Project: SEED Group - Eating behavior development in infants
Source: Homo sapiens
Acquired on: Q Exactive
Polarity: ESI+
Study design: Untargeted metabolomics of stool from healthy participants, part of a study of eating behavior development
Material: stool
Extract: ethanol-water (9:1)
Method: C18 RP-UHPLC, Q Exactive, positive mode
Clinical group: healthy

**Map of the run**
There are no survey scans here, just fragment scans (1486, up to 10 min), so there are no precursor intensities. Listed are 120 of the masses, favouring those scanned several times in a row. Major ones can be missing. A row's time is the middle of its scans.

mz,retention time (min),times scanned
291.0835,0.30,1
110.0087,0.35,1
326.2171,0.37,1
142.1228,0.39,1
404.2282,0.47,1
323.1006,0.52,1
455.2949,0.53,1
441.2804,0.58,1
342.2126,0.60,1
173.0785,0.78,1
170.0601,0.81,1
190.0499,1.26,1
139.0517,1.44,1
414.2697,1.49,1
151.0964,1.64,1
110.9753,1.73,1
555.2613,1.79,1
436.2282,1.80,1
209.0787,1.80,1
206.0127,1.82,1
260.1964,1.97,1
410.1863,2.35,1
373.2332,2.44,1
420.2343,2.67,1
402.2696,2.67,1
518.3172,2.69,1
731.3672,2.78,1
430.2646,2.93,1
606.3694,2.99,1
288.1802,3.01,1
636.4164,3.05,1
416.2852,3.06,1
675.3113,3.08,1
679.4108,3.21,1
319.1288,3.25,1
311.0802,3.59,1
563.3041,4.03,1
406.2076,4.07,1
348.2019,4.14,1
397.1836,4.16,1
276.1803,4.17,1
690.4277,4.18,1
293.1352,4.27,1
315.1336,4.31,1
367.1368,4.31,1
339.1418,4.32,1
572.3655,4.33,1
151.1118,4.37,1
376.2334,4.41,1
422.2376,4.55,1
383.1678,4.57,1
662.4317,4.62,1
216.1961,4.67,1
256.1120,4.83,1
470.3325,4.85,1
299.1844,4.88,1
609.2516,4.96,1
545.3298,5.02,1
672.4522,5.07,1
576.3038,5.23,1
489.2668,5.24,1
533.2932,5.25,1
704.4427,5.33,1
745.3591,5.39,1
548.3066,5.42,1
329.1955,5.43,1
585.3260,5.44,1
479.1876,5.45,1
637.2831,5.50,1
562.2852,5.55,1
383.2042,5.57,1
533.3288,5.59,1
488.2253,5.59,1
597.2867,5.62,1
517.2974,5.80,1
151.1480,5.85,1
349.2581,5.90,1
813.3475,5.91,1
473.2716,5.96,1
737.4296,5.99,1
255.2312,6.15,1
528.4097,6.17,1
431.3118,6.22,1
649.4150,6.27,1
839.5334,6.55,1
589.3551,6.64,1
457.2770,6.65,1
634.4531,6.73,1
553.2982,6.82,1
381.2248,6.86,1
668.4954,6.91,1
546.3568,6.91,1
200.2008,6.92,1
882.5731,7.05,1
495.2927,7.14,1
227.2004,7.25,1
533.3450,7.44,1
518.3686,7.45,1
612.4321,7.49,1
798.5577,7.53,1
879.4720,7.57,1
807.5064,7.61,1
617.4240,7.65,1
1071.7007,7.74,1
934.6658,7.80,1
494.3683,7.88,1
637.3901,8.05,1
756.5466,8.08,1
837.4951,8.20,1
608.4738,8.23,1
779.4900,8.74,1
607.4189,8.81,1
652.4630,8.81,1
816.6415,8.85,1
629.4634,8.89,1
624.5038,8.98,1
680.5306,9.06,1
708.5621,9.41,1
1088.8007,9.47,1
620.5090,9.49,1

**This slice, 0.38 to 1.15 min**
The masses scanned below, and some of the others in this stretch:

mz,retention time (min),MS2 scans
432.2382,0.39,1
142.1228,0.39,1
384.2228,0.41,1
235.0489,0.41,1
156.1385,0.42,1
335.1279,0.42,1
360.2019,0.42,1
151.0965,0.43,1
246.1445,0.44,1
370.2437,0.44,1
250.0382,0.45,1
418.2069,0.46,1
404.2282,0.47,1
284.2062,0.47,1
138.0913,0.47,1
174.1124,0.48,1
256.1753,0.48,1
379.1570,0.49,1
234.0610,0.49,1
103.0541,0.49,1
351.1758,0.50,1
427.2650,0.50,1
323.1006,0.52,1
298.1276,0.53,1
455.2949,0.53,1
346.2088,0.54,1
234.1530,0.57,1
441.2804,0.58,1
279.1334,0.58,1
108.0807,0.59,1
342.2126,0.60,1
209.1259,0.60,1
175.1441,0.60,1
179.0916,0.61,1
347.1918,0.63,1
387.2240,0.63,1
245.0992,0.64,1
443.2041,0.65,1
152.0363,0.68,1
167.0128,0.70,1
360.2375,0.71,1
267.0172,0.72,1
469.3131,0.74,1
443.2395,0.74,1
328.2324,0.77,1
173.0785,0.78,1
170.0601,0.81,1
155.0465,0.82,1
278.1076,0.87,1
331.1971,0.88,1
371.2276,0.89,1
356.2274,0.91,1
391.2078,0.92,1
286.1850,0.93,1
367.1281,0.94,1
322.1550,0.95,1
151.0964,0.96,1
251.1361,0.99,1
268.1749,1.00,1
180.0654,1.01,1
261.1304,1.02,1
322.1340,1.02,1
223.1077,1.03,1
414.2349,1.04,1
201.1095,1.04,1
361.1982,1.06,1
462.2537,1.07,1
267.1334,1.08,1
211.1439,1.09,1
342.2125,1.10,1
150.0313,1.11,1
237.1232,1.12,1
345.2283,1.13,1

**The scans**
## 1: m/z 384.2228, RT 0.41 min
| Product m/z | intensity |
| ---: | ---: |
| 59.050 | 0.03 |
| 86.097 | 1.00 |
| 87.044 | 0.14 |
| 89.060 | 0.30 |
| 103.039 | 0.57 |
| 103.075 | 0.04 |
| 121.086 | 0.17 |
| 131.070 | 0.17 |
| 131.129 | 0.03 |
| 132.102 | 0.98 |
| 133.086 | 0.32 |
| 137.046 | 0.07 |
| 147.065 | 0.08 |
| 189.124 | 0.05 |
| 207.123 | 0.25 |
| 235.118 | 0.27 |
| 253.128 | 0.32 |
Tentative formulas, best first: C16H34NO9+, score 0.51. Assuming C16H34NO9+: assigned product ions: 253.128 C10H21O7+, 235.118 C10H19O6+, 207.123 C9H19O5+, 147.065 C6H11O4+, 131.070 C6H11O3+, 121.086 C5H13O3+, 103.039 C4H7O3+, 89.060 C4H9O2+, 87.044 C4H7O2+.

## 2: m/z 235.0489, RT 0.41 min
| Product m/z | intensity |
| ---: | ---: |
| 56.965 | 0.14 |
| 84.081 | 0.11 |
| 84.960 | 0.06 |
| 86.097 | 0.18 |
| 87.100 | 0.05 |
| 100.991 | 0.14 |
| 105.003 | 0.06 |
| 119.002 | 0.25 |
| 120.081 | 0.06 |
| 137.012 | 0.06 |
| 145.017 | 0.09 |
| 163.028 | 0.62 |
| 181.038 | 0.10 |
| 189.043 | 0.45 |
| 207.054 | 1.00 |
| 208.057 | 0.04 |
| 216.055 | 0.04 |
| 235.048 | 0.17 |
Reads as metal adduct ion. This scan alone may not settle the call.

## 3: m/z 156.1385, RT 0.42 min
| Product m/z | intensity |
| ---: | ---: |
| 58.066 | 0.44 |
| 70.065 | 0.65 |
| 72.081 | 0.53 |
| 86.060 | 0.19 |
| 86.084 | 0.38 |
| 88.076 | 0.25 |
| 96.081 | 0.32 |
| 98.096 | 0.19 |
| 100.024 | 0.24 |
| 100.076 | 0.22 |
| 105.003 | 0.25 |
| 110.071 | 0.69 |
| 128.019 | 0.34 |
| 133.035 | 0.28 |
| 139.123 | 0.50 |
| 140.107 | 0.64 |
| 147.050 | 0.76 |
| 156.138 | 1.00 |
Tentative composition C9H18NO+.
Possible structures for C9H17NO [M+H]+ (probability): 2-(1-pyrrolidinyl)-3-pentanone, CCC(=O)C(C)N1CCCC1 0.08 | 3-[cyclopropyl(ethyl)amino]butan-2-one, CCN(C1CC1)C(C)C(C)=O 0.04 | other 0.88
Peak assignments: 58.066 = C3H8N+ loss of C6H10O | 70.065 = C4H8N+ loss of C5H10O | 72.081 = C4H10N+ loss of C5H8O | 86.060 = C4H8NO+ loss of C5H10 | 88.076 = C4H10NO+ loss of C5H8 | 96.081 = C6H10N+ loss of C3H8O | 98.096 = C6H12N+ loss of C3H6O | 100.076 = C5H10NO+ loss of C4H8 | 140.107 = C8H14NO+ loss of CH4 | 156.138 = precursor

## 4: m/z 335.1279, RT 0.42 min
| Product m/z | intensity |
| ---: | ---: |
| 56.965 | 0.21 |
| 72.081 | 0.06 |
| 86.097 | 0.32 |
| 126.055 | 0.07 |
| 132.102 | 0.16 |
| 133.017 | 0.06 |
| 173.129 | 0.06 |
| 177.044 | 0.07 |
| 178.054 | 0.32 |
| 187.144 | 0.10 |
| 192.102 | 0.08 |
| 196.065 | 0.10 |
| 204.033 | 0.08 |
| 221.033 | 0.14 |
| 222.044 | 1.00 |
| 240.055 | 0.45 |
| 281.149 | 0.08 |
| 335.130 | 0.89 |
Low-mass fragments fit 86.097 C5H12N+, 72.081 C4H10N+.

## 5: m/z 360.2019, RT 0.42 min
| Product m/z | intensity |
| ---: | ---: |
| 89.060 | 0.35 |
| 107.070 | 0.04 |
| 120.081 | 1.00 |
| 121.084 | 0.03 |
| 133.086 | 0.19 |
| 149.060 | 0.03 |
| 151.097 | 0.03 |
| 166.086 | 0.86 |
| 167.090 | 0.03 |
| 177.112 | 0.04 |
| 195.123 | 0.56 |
Tentative formulas, best first: C17H30NO7+, score 0.85. Assuming C17H30NO7+: assigned product ions: 195.123 C8H19O5+, 166.086 C9H12NO2+, 89.060 C4H9O2+.

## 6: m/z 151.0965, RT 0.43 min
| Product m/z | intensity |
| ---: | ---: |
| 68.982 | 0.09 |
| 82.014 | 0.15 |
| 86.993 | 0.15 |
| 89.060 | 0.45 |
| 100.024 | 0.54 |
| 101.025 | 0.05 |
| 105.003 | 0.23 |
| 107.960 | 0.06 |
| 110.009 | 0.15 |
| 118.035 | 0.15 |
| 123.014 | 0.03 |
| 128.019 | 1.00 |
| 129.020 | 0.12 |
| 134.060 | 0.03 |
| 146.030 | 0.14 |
Composition C6H15O4+; not identified further. Some main peaks are unassigned, so the spectrum may be mixed.

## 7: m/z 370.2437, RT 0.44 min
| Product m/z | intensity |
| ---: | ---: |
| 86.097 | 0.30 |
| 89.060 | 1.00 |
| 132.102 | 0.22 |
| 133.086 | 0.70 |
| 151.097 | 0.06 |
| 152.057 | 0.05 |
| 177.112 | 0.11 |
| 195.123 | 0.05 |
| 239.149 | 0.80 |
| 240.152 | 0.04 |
Tentative composition C16H36NO8+. This ion alone may not settle the call.
Peak assignments: 86.097 = C5H12N+ | 89.060 = C4H9O2+ | 132.102 = C6H14NO2+ | 151.097 = C6H15O4+ | 177.112 = C8H17O4+ | 195.123 = C8H19O5+ | 239.149 = C10H23O6+

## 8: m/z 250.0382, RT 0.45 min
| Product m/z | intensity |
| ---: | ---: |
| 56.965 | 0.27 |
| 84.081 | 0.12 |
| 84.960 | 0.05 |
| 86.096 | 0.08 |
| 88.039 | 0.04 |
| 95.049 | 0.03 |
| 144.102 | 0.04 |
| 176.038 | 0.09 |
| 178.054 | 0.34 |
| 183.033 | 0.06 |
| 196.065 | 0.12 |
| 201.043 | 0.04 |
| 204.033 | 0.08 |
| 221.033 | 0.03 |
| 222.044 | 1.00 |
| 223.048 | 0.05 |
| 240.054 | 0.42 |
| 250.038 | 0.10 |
Likely calcium adduct ion: CaC10H12NO4+.

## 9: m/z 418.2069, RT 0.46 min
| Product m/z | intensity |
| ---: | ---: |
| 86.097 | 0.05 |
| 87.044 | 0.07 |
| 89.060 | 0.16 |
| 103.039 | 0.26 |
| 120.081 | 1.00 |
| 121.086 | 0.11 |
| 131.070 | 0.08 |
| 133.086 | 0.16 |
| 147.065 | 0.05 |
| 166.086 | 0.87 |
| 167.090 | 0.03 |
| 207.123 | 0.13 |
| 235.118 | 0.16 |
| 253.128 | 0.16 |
Tentative formulas, best first: C19H32NO9+, score 0.72. If right, neutral C19H28O9, [M+NH4]+. Assuming C19H32NO9+: peaks explained: 253.128 C10H21O7+, 235.118 C10H19O6+, 207.123 C9H19O5+, 166.086 C9H12NO2+, 147.065 C6H11O4+, 131.070 C6H11O3+, 103.039 C4H7O3+, 89.060 C4H9O2+, 87.044 C4H7O2+.

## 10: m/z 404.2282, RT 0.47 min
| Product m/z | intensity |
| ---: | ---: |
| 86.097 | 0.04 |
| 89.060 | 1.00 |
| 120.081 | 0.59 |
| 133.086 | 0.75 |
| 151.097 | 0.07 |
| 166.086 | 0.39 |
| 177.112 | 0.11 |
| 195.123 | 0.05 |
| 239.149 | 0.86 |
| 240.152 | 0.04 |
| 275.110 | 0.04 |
Tentative formulas, best first: C19H34NO8+, score 0.67. If right, neutral C19H30O8, [M+NH4]+. Assuming C19H34NO8+: peaks explained: 239.149 C10H23O6+, 195.123 C8H19O5+, 177.112 C8H17O4+, 166.086 C9H12NO2+, 151.097 C6H15O4+, 89.060 C4H9O2+.

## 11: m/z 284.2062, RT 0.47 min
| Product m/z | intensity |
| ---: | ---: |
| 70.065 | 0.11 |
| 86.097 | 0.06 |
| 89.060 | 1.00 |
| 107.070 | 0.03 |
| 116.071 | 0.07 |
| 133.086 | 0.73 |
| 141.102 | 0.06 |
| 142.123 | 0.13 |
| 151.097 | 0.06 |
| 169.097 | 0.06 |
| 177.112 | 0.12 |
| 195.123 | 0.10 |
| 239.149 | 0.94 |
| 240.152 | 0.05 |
[M+NH4]+ of C12H26O6; best candidate, uncertain: 3,6,9,12,15-Pentaoxaheptadecan-1-ol, CCOCCOCCOCCOCCOCCO.
Possible structures for C12H26O6 [M+NH4]+ (probability): 3,6,9,12,15-Pentaoxaheptadecan-1-ol, CCOCCOCCOCCOCCOCCO 0.53 | other 0.47
Peak assignments: 89.060 = C4H9O2+ | 151.097 = C6H15O4+ | 195.123 = C8H19O5+ loss of C4H11NO | 239.149 = C10H23O6+ loss of C2H7N

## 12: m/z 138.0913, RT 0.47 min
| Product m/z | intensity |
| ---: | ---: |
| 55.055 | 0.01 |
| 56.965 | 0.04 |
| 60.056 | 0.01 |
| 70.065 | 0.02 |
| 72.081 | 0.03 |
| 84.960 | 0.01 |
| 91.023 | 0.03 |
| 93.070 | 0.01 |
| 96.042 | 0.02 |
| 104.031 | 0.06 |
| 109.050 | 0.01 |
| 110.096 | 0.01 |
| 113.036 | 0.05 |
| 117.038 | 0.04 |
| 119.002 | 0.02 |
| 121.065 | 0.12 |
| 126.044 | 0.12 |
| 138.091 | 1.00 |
Composition C8H12NO+; not identified further. This scan alone may not settle the call.

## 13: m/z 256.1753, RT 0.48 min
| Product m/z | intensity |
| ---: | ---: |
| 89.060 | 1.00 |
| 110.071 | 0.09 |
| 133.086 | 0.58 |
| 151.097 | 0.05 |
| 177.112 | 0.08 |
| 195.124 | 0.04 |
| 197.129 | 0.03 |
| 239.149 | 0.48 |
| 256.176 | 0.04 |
Likely pentaethylene glycol, OCCOCCOCCOCCOCCO or a close isomer (C10H22O6, [M+NH4]+). Likely class: Organooxygen compounds.
Possible structures for C10H22O6 [M+NH4]+ (probability): pentaethylene glycol, OCCOCCOCCOCCOCCO 0.45 | other 0.55
Peak assignments: 89.060 = C4H9O2+ | 151.097 = C6H15O4+ | 177.112 = C8H17O4+ | 239.149 = C10H23O6+ loss of NH3 | 256.176 = precursor

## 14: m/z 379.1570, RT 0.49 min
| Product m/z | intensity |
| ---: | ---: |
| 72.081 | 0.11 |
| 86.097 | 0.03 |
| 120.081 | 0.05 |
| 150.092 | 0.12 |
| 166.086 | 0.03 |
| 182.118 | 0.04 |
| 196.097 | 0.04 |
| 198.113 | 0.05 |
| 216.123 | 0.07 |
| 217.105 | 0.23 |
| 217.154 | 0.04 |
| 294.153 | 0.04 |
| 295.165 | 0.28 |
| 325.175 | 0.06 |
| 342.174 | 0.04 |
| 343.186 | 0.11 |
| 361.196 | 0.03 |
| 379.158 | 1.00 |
Neutral losses: C6H10O5 to 217.105. Low-mass fragments fit 150.092 C9H12NO+, 120.081 C8H10N+, 86.097 C5H12N+, 72.081 C4H10N+.

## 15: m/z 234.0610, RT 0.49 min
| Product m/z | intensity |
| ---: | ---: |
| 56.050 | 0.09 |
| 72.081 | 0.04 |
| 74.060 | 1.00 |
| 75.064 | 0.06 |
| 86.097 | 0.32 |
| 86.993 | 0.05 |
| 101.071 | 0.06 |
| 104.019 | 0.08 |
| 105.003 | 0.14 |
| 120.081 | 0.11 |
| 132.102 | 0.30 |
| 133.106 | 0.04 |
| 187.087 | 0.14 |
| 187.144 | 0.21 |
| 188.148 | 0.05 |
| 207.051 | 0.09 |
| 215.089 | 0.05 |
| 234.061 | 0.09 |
Low-mass fragments fit 74.060 C3H8NO+, 56.050 C3H6N+. Tentative formulas, best first: C9H16NO2S2+, score 0.23.

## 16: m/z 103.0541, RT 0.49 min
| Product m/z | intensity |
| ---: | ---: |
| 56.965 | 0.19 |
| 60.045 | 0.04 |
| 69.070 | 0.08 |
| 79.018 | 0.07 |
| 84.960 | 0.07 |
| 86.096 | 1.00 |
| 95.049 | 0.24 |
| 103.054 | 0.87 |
No confident match or formula.

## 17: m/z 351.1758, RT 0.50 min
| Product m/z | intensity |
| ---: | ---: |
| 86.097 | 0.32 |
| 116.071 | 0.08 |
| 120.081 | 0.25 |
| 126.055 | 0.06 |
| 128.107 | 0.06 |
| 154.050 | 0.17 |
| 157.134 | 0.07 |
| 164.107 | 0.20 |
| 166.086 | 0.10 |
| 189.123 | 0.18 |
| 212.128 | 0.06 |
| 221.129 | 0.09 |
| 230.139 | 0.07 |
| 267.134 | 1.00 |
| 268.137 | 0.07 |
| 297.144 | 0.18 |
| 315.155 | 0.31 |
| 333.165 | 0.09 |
Likely formula C14H26N2O8 ([M+H]+, ion C14H27N2O8+). This scan alone may not settle the call.
Peak assignments: 86.097 = C5H12N+ | 116.071 = C5H10NO2+ | 120.081 = C8H10N+ | 126.055 = C6H8NO2+ | 128.107 = C7H14NO+ | 154.050 = C7H8NO3+ | 157.134 = C8H17N2O+ | 164.107 = C10H14NO+ | 166.086 = C9H12NO2+ | 189.123 = C8H17N2O3+ | 212.128 = C11H18NO3+ | 221.129 = C12H17N2O2+ | 230.139 = C11H20NO4+ | 267.134 = C13H19N2O4+ | 297.144 = C14H21N2O5+ loss of 3 H2O | 315.155 = C14H23N2O6+ loss of 2 H2O | 333.165 = C14H25N2O7+ loss of H2O

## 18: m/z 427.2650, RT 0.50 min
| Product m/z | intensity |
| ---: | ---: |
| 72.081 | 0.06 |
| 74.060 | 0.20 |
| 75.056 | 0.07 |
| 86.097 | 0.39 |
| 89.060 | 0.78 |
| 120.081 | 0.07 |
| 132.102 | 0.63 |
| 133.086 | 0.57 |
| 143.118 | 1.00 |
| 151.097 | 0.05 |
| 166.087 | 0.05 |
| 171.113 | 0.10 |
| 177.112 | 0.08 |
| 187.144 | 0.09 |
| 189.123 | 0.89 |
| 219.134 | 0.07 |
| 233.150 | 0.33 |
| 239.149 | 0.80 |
Low-mass fragments fit 120.081 C8H10N+, 89.060 C4H9O2+, 86.097 C5H12N+, 75.056 C2H7N2O+, 74.060 C3H8NO+, 72.081 C4H10N+. Tentative formulas, best first: C18H39N2O9+, score 0.09.

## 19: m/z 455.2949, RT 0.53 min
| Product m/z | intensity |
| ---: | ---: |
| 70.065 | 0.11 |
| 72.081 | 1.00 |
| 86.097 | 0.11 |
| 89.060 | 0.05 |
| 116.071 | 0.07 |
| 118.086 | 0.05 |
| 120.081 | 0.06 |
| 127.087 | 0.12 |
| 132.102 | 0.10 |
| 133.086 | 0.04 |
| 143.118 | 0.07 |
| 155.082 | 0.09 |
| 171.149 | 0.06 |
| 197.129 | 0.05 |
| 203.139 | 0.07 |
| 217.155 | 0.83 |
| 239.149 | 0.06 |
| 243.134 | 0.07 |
Low-mass fragments fit 120.081 C8H10N+, 118.086 C5H12NO2+, 116.071 C5H10NO2+, 86.097 C5H12N+, 72.081 C4H10N+, 70.065 C4H8N+. Tentative formulas, best first: C20H43N2O9+, score 0.11.

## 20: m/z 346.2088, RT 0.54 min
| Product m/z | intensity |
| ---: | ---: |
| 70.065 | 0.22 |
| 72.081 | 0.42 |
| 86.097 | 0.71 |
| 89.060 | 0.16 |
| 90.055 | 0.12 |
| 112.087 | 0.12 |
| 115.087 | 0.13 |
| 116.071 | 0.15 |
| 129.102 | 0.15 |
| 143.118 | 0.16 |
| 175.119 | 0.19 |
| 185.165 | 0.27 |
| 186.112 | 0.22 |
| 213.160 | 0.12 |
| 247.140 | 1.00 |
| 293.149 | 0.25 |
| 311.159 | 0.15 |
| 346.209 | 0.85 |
Tentative composition C14H28N5O5+. This ion alone may not settle the call.
Peak assignments: 70.065 = C4H8N+ | 72.081 = C4H10N+ | 86.097 = C5H12N+ | 89.060 = C4H9O2+ | 90.055 = C3H8NO2+ | 112.087 = C5H10N3+ | 115.087 = C5H11N2O+ | 116.071 = C5H10NO2+ | 129.102 = C6H13N2O+ | 143.118 = C7H15N2O+ | 175.119 = C6H15N4O2+ | 185.165 = C10H21N2O+ | 186.112 = C9H16NO3+ | 213.160 = C11H21N2O2+ | 247.140 = C9H19N4O4+ loss of C5H9NO | 346.209 = precursor

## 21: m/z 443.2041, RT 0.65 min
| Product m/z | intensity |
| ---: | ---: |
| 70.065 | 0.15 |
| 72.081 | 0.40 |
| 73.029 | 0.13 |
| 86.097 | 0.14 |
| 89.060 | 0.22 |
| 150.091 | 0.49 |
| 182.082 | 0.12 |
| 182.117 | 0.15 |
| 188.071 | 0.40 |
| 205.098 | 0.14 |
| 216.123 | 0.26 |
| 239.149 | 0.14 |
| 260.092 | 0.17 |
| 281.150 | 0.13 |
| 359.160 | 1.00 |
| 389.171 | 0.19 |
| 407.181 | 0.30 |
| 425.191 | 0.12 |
Low-mass fragments fit 89.060 C4H9O2+, 86.097 C5H12N+, 73.029 C3H5O2+, 72.081 C4H10N+, 70.065 C4H8N+. Tentative formulas, best first: C20H31N2O9+, score 0.25.

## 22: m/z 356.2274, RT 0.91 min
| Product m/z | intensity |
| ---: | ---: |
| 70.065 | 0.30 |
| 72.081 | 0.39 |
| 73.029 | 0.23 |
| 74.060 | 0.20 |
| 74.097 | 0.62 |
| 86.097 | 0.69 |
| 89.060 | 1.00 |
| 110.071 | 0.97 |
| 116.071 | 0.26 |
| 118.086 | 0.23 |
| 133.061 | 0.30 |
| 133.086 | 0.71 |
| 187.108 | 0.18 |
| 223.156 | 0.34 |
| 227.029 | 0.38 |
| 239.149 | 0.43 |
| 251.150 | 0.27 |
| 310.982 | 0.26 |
Low-mass fragments fit 118.086 C5H12NO2+, 116.071 C5H10NO2+, 89.060 C4H9O2+, 86.097 C5H12N+, 74.097 C4H12N+, 74.060 C3H8NO+, 73.029 C3H5O2+, 72.081 C4H10N+, 70.065 C4H8N+.

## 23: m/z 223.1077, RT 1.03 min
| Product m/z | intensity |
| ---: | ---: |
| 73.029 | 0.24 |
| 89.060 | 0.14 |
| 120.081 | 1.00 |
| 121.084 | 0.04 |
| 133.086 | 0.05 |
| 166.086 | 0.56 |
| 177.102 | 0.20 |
Putatively Glycyl-L-phenylalanine (C11H14N2O3, [M+H]+): NCC(=O)NC(Cc1ccccc1)C(=O)O.
Peak assignments: 120.081 = C8H10N+ phenylalanine immonium | 166.086 = C9H12NO2+ (piece *NC(Cc1ccccc1)C(=O)O) | 177.102 = C10H13N2O+ loss of CH2O2

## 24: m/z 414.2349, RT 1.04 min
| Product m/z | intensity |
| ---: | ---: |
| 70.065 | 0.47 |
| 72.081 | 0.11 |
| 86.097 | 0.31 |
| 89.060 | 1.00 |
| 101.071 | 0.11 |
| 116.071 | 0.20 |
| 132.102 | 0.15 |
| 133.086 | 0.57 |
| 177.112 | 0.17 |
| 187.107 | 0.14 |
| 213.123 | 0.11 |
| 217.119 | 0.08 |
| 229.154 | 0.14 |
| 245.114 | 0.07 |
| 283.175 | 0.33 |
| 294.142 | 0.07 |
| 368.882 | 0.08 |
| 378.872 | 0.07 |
Likely formula C18H31N5O6 ([M+H]+, ion C18H32N5O6+).
Peak assignments: 70.065 = C4H8N+ | 72.081 = C4H10N+ | 86.097 = C5H12N+ | 89.060 = C4H9O2+ | 101.071 = C4H9N2O+ | 116.071 = C5H10NO2+ | 132.102 = C6H14NO2+ | 177.112 = C8H17O4+ | 187.107 = C8H15N2O3+ | 213.123 = C10H17N2O3+ | 217.119 = C9H17N2O4+ | 229.154 = C11H21N2O3+ | 245.114 = C10H17N2O5+ | 294.142 = C9H20N5O6+

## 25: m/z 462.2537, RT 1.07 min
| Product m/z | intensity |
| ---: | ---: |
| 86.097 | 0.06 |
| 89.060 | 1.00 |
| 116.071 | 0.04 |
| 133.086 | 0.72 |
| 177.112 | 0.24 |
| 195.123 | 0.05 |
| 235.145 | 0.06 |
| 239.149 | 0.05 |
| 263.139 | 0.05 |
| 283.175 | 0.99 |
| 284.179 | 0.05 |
Likely formula C18H36O12 ([M+NH4]+, ion C18H40NO12+).
Possible structures for C18H36O12 [M+NH4]+ (probability): OCCOCCOCCOCCOCCOCCOC1OC(CO)C(O)C(O)C1O (in silico) 0.20 | other 0.80
Peak assignments: 89.060 = C4H9O2+ | 177.112 = C8H17O4+ | 195.123 = C8H19O5+ | 239.149 = C10H23O6+ | 283.175 = C12H27O7+

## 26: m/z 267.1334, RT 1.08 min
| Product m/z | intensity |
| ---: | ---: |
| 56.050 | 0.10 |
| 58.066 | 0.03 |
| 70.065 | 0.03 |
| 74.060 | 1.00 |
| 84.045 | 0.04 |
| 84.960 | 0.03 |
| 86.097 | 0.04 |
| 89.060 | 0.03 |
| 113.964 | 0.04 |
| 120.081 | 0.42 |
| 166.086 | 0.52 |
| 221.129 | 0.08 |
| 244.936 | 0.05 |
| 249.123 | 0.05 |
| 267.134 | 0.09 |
[M+H]+, C13H18N2O4, CC(O)C(N)C(=O)NC(Cc1ccccc1)C(=O)O, H-Thr-Phe-OH [level 2].
Peak assignments: 56.050 = C3H6N+ | 58.066 = C3H8N+ | 70.065 = C4H8N+ | 74.060 = C3H8NO+ | 84.045 = C4H6NO+ | 86.097 = C5H12N+ | 120.081 = C8H10N+ phenylalanine immonium | 166.086 = C9H12NO2+ (piece *NC(Cc1ccccc1)C(=O)O) | 221.129 = C12H17N2O2+ loss of CH2O2 | 249.123 = C13H17N2O3+ loss of H2O | 267.134 = precursor

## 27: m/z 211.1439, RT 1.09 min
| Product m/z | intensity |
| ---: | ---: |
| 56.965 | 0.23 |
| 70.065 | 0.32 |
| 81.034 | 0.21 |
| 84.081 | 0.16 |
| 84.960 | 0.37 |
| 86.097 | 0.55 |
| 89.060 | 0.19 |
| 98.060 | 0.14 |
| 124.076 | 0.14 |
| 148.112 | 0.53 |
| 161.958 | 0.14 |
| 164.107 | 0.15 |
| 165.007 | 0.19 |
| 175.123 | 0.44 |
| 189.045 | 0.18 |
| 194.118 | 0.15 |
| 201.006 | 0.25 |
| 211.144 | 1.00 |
Composition C11H19N2O2+; not identified further.
Peak assignments: 70.065 = C4H8N+ | 81.034 = C5H5O+ | 84.081 = C5H10N+ | 86.097 = C5H12N+ | 98.060 = C5H8NO+ | 124.076 = C7H10NO+ loss of C4H9NO | 148.112 = C10H14N+ loss of CH5NO2 | 164.107 = C10H14NO+ loss of CH5NO | 175.123 = C11H15N2+ loss of 2 H2O | 194.118 = C11H16NO2+ loss of NH3 | 211.144 = precursor

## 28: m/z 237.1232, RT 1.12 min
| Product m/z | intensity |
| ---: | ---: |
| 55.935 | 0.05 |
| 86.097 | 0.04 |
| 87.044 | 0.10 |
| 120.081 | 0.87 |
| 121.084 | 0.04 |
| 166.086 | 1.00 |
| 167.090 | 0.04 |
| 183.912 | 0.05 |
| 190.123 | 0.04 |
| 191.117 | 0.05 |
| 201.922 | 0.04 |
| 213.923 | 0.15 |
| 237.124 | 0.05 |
Likely formula C12H16N2O3 ([M+H]+, ion C12H17N2O3+). Likely class: Carboxylic acids and derivatives.
Possible structures for C12H16N2O3 [M+H]+ (probability): Ala-phe, CC(N)C(=O)NC(Cc1ccccc1)C(=O)O 0.33 | beta-Ala-Phe, NCCC(=O)NC(Cc1ccccc1)C(=O)O 0.04 | other 0.63
Peak assignments: 87.044 = C4H7O2+ | 120.081 = C8H10N+ | 166.086 = C9H12NO2+ loss of C3H5NO | 191.117 = C11H15N2O+ loss of CH2O2 | 237.124 = precursor

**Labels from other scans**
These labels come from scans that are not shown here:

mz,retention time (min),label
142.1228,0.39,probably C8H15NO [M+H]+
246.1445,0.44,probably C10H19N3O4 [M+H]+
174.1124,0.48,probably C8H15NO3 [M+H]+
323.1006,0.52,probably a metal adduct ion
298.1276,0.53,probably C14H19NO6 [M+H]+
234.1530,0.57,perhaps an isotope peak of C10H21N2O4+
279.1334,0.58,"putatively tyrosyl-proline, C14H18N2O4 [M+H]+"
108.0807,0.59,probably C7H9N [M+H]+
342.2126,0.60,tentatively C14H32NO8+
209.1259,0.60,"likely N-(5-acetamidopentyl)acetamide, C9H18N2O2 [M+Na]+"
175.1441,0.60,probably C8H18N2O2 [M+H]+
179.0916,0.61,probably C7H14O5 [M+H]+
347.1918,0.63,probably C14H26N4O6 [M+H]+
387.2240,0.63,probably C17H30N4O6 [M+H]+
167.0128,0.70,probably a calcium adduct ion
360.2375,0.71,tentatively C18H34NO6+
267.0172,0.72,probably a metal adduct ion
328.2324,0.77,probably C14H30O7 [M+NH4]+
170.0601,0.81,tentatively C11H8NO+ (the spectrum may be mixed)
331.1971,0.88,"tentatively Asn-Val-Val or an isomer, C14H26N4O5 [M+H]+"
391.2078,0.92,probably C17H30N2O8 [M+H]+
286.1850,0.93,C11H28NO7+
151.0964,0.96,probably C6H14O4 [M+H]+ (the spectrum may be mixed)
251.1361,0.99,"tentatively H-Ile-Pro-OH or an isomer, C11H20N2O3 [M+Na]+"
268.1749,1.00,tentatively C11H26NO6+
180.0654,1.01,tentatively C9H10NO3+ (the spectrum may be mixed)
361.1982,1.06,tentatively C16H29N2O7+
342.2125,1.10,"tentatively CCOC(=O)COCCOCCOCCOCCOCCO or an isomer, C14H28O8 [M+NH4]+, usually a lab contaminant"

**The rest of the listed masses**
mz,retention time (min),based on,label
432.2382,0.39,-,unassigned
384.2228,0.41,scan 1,unassigned
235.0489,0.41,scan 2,probably a metal adduct ion
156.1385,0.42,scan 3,tentatively C9H18NO+
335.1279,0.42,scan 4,unassigned
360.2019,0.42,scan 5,unassigned
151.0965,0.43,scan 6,probably C6H15O4+ (the spectrum may be mixed)
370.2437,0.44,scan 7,tentatively C16H36NO8+
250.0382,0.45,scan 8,probably a calcium adduct ion
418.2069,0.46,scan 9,unassigned
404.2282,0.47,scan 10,unassigned
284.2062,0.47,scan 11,"tentatively 3,6,9,12,15-Pentaoxaheptadecan-1-ol, C12H26O6 [M+NH4]+, usually a lab contaminant"
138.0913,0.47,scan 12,probably C8H12NO+
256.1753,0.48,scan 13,"likely pentaethylene glycol or an isomer, C10H22O6 [M+NH4]+, usually a lab contaminant"
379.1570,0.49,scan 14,unassigned
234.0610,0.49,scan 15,unassigned
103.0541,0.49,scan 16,unassigned
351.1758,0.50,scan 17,probably C14H26N2O8 [M+H]+
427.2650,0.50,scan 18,unassigned
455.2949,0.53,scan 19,unassigned
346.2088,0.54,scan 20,tentatively C14H28N5O5+
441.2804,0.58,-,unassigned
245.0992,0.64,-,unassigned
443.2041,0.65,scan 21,unassigned
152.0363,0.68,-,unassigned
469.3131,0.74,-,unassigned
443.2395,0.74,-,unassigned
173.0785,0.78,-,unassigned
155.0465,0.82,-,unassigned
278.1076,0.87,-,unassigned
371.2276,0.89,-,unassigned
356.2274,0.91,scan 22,unassigned
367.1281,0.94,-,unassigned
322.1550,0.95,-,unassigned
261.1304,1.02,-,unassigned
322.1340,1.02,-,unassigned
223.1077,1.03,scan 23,"putatively Glycyl-L-phenylalanine, C11H14N2O3 [M+H]+"
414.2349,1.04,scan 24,probably C18H31N5O6 [M+H]+
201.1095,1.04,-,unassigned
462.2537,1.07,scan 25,probably C18H36O12 [M+NH4]+
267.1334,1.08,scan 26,"putatively H-Thr-Phe-OH, C13H18N2O4 [M+H]+"
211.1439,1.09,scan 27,C11H19N2O2+
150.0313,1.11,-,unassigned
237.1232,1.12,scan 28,probably C12H16N2O3 [M+H]+
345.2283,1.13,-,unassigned